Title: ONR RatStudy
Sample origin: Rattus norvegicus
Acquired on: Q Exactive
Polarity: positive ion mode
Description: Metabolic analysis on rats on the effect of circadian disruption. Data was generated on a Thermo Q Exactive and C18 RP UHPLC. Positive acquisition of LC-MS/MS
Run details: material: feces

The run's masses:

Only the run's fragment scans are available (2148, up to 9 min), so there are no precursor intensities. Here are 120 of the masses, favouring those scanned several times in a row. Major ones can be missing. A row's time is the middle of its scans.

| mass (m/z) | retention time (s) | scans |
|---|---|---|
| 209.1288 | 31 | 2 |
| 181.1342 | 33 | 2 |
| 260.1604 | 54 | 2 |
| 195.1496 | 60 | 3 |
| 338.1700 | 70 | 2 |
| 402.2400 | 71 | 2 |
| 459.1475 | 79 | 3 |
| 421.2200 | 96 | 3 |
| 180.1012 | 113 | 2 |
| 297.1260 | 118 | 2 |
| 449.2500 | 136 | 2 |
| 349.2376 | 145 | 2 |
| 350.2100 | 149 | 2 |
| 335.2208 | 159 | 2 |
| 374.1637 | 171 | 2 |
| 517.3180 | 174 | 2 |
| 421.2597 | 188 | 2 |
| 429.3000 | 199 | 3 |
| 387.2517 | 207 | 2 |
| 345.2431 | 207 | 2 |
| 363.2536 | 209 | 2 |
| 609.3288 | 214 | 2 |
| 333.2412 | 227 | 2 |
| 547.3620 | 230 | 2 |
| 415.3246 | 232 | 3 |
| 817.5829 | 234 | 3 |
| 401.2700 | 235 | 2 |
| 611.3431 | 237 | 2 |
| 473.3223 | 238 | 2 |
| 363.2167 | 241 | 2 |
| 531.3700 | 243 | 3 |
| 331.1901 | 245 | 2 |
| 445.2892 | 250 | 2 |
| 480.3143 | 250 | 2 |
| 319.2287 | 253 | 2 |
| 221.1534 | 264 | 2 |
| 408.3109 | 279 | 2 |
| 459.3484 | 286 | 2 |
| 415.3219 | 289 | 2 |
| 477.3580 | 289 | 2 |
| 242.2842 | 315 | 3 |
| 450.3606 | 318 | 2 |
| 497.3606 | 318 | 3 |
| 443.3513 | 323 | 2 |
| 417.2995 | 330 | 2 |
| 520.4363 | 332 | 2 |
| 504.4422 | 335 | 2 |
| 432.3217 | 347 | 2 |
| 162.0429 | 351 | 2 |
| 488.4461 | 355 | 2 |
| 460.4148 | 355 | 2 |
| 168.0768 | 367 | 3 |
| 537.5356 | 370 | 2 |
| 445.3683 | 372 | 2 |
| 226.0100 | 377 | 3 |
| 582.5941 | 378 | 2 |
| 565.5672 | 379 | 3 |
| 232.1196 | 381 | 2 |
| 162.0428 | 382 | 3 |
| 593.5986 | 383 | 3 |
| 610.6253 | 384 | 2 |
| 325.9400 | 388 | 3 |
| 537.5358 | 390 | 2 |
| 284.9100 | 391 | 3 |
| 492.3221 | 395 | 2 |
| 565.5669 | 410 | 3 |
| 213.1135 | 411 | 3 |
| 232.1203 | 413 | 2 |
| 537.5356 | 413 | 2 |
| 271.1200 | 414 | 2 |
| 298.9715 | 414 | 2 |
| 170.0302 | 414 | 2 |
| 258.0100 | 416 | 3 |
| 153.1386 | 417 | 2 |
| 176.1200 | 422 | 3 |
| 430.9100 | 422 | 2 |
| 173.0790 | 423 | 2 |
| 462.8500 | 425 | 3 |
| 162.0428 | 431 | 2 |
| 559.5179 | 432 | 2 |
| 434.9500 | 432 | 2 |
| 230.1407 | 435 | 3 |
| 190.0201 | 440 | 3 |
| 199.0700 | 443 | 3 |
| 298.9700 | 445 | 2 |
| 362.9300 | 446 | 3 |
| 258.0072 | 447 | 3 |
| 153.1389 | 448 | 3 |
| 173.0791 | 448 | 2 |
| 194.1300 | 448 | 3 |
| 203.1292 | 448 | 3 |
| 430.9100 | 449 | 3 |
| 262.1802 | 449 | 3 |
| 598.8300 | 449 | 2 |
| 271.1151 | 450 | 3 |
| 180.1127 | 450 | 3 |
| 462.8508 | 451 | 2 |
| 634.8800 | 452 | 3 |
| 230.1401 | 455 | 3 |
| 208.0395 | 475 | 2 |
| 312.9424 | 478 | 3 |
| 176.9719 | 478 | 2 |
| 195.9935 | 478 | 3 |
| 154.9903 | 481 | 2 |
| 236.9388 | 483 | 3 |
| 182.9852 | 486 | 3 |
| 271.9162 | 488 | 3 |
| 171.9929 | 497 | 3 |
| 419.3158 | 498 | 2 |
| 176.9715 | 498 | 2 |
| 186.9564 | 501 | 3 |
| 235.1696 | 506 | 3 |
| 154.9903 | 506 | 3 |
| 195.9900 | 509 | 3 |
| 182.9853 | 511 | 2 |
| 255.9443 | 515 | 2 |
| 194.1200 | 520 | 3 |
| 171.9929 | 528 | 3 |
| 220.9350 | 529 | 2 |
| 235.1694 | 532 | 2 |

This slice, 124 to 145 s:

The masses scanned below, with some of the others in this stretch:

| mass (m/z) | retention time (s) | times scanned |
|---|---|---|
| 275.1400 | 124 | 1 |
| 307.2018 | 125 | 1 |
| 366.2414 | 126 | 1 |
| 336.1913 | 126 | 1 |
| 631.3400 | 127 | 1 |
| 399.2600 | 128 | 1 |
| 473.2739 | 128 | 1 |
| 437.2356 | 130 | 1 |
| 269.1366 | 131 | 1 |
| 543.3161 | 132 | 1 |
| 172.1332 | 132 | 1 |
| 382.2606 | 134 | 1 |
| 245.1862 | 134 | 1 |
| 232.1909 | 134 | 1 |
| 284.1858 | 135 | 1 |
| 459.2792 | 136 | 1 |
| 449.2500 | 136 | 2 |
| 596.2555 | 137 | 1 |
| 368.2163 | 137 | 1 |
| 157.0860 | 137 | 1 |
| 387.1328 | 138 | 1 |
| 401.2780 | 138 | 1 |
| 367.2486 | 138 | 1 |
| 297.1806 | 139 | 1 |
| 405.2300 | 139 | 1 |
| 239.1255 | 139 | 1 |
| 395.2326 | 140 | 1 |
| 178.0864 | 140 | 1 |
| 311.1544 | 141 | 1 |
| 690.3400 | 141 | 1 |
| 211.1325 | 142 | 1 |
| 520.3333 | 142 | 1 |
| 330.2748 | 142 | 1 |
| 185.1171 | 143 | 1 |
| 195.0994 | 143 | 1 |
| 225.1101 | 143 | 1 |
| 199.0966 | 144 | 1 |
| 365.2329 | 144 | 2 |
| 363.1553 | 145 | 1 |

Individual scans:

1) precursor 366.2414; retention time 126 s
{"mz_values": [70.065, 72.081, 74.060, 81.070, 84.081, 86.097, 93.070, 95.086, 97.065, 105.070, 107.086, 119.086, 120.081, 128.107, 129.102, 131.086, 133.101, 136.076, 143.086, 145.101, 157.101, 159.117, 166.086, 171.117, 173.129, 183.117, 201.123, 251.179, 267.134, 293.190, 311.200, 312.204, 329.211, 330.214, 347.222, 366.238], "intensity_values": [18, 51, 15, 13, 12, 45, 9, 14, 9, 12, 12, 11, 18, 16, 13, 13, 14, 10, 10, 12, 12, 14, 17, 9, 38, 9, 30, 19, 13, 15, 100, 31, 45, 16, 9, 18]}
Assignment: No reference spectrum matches. Formula: undetermined. Low-mass fragments fit 171.117 C13H15+, 159.117 C12H15+, 157.101 C12H13+, 145.101 C11H13+, 143.086 C11H11+, 133.101 C10H13+, 131.086 C10H11+, 120.081 C8H10N+, 119.086 C9H11+, 107.086 C8H11+, 105.070 C8H9+, 95.086 C7H11+, 93.070 C7H9+, 86.097 C5H12N+, 84.081 C5H10N+, 81.070 C6H9+, 74.060 C3H8NO+, 72.081 C4H10N+, 70.065 C4H8N+.

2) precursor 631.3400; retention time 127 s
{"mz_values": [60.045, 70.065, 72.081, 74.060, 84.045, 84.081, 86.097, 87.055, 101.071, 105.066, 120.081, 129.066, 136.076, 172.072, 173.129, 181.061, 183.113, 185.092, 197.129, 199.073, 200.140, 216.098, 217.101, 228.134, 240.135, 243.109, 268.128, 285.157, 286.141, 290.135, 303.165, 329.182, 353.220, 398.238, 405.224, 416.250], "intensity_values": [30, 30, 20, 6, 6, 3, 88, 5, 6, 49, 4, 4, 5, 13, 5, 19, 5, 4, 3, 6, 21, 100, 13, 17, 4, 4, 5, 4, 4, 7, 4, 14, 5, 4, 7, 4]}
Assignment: Ion C26H47N8O10+, likely [M+H]+ of C26H46N8O10; structure open.
Peaks:
  60.045 C2H6NO+
  70.065 C4H8N+
  72.081 C4H10N+
  74.060 C3H8NO+
  84.045 C4H6NO+
  86.097 C5H12N+
  87.055 C3H7N2O+
  101.071 C4H9N2O+
  105.066 C3H9N2O2+
  136.076 C8H10NO+
  172.072 C6H10N3O3+
  173.129 C8H17N2O2+
  181.061 C8H9N2O3+
  183.113 C9H15N2O2+
  185.092 C8H13N2O3+
  199.073 C9H7N6+
  200.140 C9H18N3O2+
  228.134 C10H18N3O3+

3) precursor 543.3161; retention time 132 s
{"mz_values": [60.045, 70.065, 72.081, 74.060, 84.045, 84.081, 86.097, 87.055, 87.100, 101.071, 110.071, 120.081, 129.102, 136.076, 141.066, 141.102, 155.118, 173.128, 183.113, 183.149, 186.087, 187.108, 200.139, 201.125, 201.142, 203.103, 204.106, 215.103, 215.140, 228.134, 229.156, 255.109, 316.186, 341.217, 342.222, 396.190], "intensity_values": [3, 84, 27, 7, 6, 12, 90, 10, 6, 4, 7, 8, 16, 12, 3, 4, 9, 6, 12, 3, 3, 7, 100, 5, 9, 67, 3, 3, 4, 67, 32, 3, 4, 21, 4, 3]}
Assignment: Ion C24H43N6O8+, likely [M+H]+ of C24H42N6O8; structure open. Likely class: Polypeptides.
Peaks:
  70.065 C4H8N+
  72.081 C4H10N+
  74.060 C3H8NO+
  84.045 C4H6NO+
  84.081 C5H10N+
  86.097 C5H12N+
  87.055 C3H7N2O+
  110.071 C5H8N3+
  120.081 C8H10N+
  129.102 C6H13N2O+
  136.076 C8H10NO+
  155.118 C8H15N2O+
  173.128 C8H17N2O2+
  183.113 C9H15N2O2+
  187.108 C8H15N2O3+
  200.139 C9H18N3O2+
  203.103 C8H15N2O4+
  228.134 C10H18N3O3+
  229.156 C11H21N2O3+

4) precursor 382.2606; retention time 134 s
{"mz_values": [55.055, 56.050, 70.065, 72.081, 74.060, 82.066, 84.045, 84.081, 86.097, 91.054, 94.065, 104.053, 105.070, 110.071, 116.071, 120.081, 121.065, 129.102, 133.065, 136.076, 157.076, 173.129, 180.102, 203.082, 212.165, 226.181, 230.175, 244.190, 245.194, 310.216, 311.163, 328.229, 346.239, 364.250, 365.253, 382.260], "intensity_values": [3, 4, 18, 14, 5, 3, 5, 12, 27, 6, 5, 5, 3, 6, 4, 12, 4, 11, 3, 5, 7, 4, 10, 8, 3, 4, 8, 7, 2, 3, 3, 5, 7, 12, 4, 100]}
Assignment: Ion C21H36NO5+, likely [M+H]+ of C21H35NO5; structure open.
Peaks:
  55.055 C4H7+
  56.050 C3H6N+
  70.065 C4H8N+
  72.081 C4H10N+
  74.060 C3H8NO+
  82.066 C5H8N+
  84.045 C4H6NO+
  84.081 C5H10N+
  86.097 C5H12N+
  91.054 C7H7+
  94.065 C6H8N+
  105.070 C8H9+
  116.071 C5H10NO2+
  120.081 C8H10N+
  121.065 C8H9O+
  133.065 C9H9O+
  136.076 C8H10NO+
  180.102 C10H14NO2+
  212.165 C12H22NO2+ (C9H14O3 lost)
  226.181 C13H24NO2+ (C8H12O3 lost)
  230.175 C12H24NO3+ (C9H12O2 lost)
  244.190 C13H26NO3+ (C8H10O2 lost)
  310.216 C21H28NO+
  328.229 C21H30NO2+ (3 H2O lost)
  346.239 C21H32NO3+ (2 H2O lost)
  364.250 C21H34NO4+ (H2O lost)
  382.260 C21H36NO5+ precursor

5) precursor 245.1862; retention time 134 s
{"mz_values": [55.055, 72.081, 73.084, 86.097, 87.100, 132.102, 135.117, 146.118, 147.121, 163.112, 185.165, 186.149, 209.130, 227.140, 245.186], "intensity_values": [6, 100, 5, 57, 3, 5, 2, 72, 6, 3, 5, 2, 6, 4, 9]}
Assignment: Ion C12H25N2O3+, likely [M+H]+ of C12H24N2O3; structure open.
Peaks:
  55.055 C4H7+ (C8H18N2O3 lost)
  72.081 C4H10N+ (C8H15NO3 lost)
  86.097 C5H12N+ (C7H13NO3 lost)
  132.102 C6H14NO2+ (C6H11NO lost)
  146.118 C7H16NO2+ (C5H9NO lost)
  185.165 C10H21N2O+ (C2H4O2 lost)
  245.186 C12H25N2O3+ precursor

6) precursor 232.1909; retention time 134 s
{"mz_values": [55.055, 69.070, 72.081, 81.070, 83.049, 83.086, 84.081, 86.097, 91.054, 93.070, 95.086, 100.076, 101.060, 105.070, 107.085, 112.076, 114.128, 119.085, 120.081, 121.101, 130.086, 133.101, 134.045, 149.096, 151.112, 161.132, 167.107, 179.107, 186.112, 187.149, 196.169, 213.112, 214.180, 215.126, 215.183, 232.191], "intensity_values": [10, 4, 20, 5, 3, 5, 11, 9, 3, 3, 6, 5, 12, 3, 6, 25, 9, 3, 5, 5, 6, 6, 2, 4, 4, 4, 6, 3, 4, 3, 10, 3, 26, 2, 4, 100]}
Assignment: The ion is C12H26NO3+.
Peaks:
  55.055 C4H7+ (C8H19NO3 lost)
  69.070 C5H9+ (C7H17NO3 lost)
  72.081 C4H10N+ (C8H16O3 lost)
  81.070 C6H9+
  83.049 C5H7O+
  83.086 C6H11+ (C6H15NO3 lost)
  84.081 C5H10N+ (C7H16O3 lost)
  86.097 C5H12N+ (C7H14O3 lost)
  91.054 C7H7+
  93.070 C7H9+
  95.086 C7H11+
  100.076 C5H10NO+ (C7H16O2 lost)
  101.060 C5H9O2+ (C7H17NO lost)
  105.070 C8H9+
  107.085 C8H11+
  112.076 C6H10NO+
  114.128 C7H16N+ (C5H10O3 lost)
  119.085 C9H11+
  120.081 C8H10N+
  121.101 C9H13+
  130.086 C6H12NO2+ (C6H14O lost)
  133.101 C10H13+
  151.112 C10H15O+
  161.132 C12H17+
  196.169 C12H22NO+ (2 H2O lost)
  214.180 C12H24NO2+ (H2O lost)
  232.191 C12H26NO3+ precursor

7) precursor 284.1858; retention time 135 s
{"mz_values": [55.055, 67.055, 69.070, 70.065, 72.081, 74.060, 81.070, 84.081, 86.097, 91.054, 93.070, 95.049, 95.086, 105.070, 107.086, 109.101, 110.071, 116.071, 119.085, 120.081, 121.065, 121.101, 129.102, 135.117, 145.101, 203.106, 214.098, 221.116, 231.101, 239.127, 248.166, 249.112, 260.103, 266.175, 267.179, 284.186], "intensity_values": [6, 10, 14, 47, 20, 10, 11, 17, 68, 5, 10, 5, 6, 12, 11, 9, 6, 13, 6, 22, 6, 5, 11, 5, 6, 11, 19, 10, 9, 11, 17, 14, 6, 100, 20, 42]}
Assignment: The ion is C15H26NO4+.
Peaks:
  55.055 C4H7+
  67.055 C5H7+
  69.070 C5H9+
  70.065 C4H8N+
  72.081 C4H10N+
  74.060 C3H8NO+
  81.070 C6H9+
  84.081 C5H10N+
  86.097 C5H12N+ (C10H14O4 lost)
  91.054 C7H7+ (C8H19NO4 lost)
  93.070 C7H9+ (C8H17NO4 lost)
  95.049 C6H7O+ (C9H19NO3 lost)
  95.086 C7H11+ (C8H15NO4 lost)
  105.070 C8H9+ (C7H17NO4 lost)
  107.086 C8H11+ (C7H15NO4 lost)
  109.101 C8H13+ (C7H13NO4 lost)
  116.071 C5H10NO2+ (C10H16O2 lost)
  119.085 C9H11+ (C6H15NO4 lost)
  120.081 C8H10N+ (C7H16O4 lost)
  121.065 C8H9O+ (C7H17NO3 lost)
  121.101 C9H13+ (C6H13NO4 lost)
  135.117 C10H15+ (C5H11NO4 lost)
  145.101 C11H13+
  203.106 C13H15O2+
  221.116 C13H17O3+
  239.127 C13H19O4+ (C2H7N lost)
  248.166 C15H22NO2+ (2 H2O lost)
  266.175 C15H24NO3+ (H2O lost)
  284.186 C15H26NO4+ precursor

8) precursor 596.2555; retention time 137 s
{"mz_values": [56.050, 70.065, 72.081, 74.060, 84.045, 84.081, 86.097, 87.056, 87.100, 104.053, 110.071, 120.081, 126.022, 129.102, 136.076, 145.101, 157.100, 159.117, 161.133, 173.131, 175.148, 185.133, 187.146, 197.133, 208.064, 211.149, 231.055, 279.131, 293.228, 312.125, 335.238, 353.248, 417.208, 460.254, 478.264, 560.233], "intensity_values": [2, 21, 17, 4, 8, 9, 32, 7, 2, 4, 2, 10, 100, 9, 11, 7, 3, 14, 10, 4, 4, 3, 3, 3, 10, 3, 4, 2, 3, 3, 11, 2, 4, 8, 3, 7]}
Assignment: Ion C26H46NO10S2+, likely [M+H]+ of C26H45NO10S2; structure open.
Peaks:
  70.065 C4H8N+
  72.081 C4H10N+
  74.060 C3H8NO+
  84.045 C4H6NO+
  84.081 C5H10N+
  86.097 C5H12N+
  120.081 C8H10N+
  126.022 C2H8NO3S+
  136.076 C8H10NO+
  145.101 C11H13+
  159.117 C12H15+
  161.133 C12H17+
  208.064 C7H14NO4S+
  335.238 C24H31O+
  560.233 C26H42NO8S2+ (2 H2O lost)

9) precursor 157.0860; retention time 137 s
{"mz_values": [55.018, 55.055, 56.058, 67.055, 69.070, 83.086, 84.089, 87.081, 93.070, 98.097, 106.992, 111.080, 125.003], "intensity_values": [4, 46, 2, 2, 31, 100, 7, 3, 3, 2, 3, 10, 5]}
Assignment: The ion is C8H13O3+.
Peaks:
  55.018 C3H3O+ (C5H10O2 lost)
  55.055 C4H7+ (C4H6O3 lost)
  69.070 C5H9+ (C3H4O3 lost)
  83.086 C6H11+ (C2H2O3 lost)
  111.080 C7H11O+ (CH2O2 lost)

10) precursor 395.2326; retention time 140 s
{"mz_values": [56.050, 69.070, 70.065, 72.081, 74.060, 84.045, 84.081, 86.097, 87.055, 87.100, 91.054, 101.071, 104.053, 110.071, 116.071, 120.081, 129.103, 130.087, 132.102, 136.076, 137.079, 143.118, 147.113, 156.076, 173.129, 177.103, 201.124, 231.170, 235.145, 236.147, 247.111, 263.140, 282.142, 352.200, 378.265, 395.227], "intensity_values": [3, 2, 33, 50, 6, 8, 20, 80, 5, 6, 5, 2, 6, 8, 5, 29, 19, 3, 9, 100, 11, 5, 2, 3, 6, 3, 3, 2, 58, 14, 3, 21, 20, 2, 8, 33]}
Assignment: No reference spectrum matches. Formula candidates: C24H31N2O3+ 0.59. Top candidate: [M+H]+ of C24H30N2O3. Assuming C24H31N2O3+: assigned product ions: 263.140 C14H19N2O3+, 235.145 C13H19N2O2+, 173.129 C8H17N2O2+, 143.118 C7H15N2O+, 136.076 C8H10NO+, 132.102 C6H14NO2+, 129.103 C6H13N2O+, 120.081 C8H10N+, 116.071 C5H10NO2+, 91.054 C7H7+, 87.055 C3H7N2O+, 86.097 C5H12N+, 84.081 C5H10N+, 84.045 C4H6NO+, 74.060 C3H8NO+, 72.081 C4H10N+, 70.065 C4H8N+.

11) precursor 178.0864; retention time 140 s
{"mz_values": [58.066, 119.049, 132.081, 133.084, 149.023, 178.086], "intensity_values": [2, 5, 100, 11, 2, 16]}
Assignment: Ion C10H12NO2+, likely [M+H]+ of C10H11NO2; structure open.
Peaks:
  119.049 C8H7O+ (C2H5NO lost)
  132.081 C9H10N+ (CH2O2 lost)
  178.086 C10H12NO2+ precursor
Candidates for C10H11NO2 [M+H]+, with the chance of each:
  0.12 1,2,3,4-Tetrahydroisoquinoline-3-carboxylic acid, O=C(O)C1Cc2ccccc2CN1
  0.03 O=C(O)C1NCCc2ccccc21
  0.85 something else

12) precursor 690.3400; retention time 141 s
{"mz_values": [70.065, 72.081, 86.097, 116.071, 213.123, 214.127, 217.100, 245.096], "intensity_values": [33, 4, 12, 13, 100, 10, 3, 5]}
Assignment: The ion is C30H52N5O11S+.
Peaks:
  70.065 C4H8N+
  72.081 C4H10N+
  86.097 C5H12N+
  116.071 C5H10NO2+
  213.123 C10H17N2O3+

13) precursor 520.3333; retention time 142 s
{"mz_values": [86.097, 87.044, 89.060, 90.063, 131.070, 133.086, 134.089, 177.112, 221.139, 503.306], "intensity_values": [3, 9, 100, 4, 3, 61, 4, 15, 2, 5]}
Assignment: C22H46O12, seen as [M+NH4]+. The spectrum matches undecaethylene glycol, OCCOCCOCCOCCOCCOCCOCCOCCOCCOCCOCCO (MSI level 2). Isomers are not excluded.
Peaks:
  87.044 C4H7O2+
  89.060 C4H9O2+
  131.070 C6H11O3+
  133.086 C6H13O3+
  177.112 C8H17O4+
  221.139 C10H21O5+
  503.306 C22H47O12+ (NH3 lost)

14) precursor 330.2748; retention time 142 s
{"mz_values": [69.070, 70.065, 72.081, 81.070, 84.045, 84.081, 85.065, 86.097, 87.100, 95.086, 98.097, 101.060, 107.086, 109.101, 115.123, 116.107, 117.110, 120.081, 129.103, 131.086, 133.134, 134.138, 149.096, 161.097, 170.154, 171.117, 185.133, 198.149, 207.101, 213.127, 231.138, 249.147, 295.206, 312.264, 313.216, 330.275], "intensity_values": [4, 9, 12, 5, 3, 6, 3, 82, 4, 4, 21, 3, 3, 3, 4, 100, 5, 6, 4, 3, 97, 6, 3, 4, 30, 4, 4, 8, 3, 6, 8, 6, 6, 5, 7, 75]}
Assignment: Ion C17H36N3O3+, likely [M+H]+ of C17H35N3O3; structure open.
Peaks:
  70.065 C4H8N+
  72.081 C4H10N+
  81.070 C6H9+
  84.081 C5H10N+
  86.097 C5H12N+
  98.097 C6H12N+
  115.123 C6H15N2+
  116.107 C6H14NO+
  120.081 C8H10N+
  129.103 C6H13N2O+
  133.134 C6H17N2O+ (C11H19NO2 lost)
  170.154 C10H20NO+ (C7H16N2O2 lost)
  198.149 C11H20NO2+ (C6H16N2O lost)
  312.264 C17H34N3O2+ (H2O lost)
  330.275 C17H36N3O3+ precursor

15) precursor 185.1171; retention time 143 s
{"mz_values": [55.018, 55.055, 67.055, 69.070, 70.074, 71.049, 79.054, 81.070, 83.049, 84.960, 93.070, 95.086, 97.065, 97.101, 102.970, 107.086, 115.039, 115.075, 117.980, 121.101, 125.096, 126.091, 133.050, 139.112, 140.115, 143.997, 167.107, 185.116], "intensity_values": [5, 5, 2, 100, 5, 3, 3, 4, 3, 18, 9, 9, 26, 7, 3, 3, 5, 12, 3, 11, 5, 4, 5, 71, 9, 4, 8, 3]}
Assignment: Best ion formula, uncertain: C10H17O3+.
Peaks:
  55.018 C3H3O+ (C7H14O2 lost)
  55.055 C4H7+ (C6H10O3 lost)
  69.070 C5H9+ (C5H8O3 lost)
  93.070 C7H9+ (C3H8O3 lost)
  95.086 C7H11+ (C3H6O3 lost)
  97.065 C6H9O+ (C4H8O2 lost)
  97.101 C7H13+ (C3H4O3 lost)
  115.039 C5H7O3+ (C5H10 lost)
  115.075 C6H11O2+ (C4H6O lost)
  121.101 C9H13+ (CH2O2 + H2O lost)
  125.096 C8H13O+ (C2H4O2 lost)
  139.112 C9H15O+ (CH2O2 lost)
  167.107 C10H15O2+ (H2O lost)
  185.116 C10H17O3+ precursor
Candidates for C10H16O3 [M+H]+, with the chance of each:
  0.11 O=C(OCC=CCO)C1CCCC1 (in silico)
  0.06 CCC=CCC(=O)OCC=CCO (in silico)
  0.83 something else

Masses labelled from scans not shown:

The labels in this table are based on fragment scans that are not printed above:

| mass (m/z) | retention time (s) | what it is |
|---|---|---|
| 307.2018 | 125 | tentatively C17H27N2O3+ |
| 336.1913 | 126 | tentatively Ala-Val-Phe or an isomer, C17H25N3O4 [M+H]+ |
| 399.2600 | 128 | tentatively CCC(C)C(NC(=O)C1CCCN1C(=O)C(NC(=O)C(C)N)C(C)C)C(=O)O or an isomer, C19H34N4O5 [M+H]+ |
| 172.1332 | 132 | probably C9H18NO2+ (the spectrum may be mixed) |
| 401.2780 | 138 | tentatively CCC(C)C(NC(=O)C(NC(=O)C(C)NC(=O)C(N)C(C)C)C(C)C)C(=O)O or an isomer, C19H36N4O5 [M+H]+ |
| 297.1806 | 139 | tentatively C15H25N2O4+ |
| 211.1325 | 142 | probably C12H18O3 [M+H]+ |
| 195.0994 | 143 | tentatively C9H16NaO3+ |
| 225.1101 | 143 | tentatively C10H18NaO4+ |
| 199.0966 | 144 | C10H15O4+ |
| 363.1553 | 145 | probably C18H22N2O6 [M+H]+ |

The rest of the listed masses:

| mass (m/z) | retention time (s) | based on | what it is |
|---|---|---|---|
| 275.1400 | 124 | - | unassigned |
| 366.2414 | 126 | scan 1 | unassigned |
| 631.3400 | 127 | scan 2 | probably C26H46N8O10 [M+H]+ |
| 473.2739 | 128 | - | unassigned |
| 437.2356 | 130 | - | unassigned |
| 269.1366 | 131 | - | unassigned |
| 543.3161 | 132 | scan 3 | probably C24H42N6O8 [M+H]+ |
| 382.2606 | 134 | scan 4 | probably C21H35NO5 [M+H]+ |
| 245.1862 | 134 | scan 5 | probably C12H24N2O3 [M+H]+ |
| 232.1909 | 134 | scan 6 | C12H26NO3+ |
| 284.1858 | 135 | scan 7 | C15H26NO4+ |
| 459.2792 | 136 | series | likely a PEG-type polymer or detergent, in a series 44.026 Da apart in neutral mass |
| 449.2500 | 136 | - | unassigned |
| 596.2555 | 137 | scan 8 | probably C26H45NO10S2 [M+H]+ |
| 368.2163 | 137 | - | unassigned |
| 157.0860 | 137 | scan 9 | C8H13O3+ |
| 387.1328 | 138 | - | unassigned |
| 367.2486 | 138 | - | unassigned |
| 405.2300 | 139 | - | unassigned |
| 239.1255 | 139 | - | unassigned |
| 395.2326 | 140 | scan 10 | unassigned |
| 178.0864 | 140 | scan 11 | probably C10H11NO2 [M+H]+ |
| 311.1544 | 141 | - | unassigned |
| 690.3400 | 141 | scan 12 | C30H52N5O11S+ |
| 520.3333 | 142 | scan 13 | putatively undecaethylene glycol, C22H46O12 [M+NH4]+, usually a lab contaminant |
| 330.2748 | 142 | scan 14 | probably C17H35N3O3 [M+H]+ |
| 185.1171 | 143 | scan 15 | tentatively C10H17O3+ |
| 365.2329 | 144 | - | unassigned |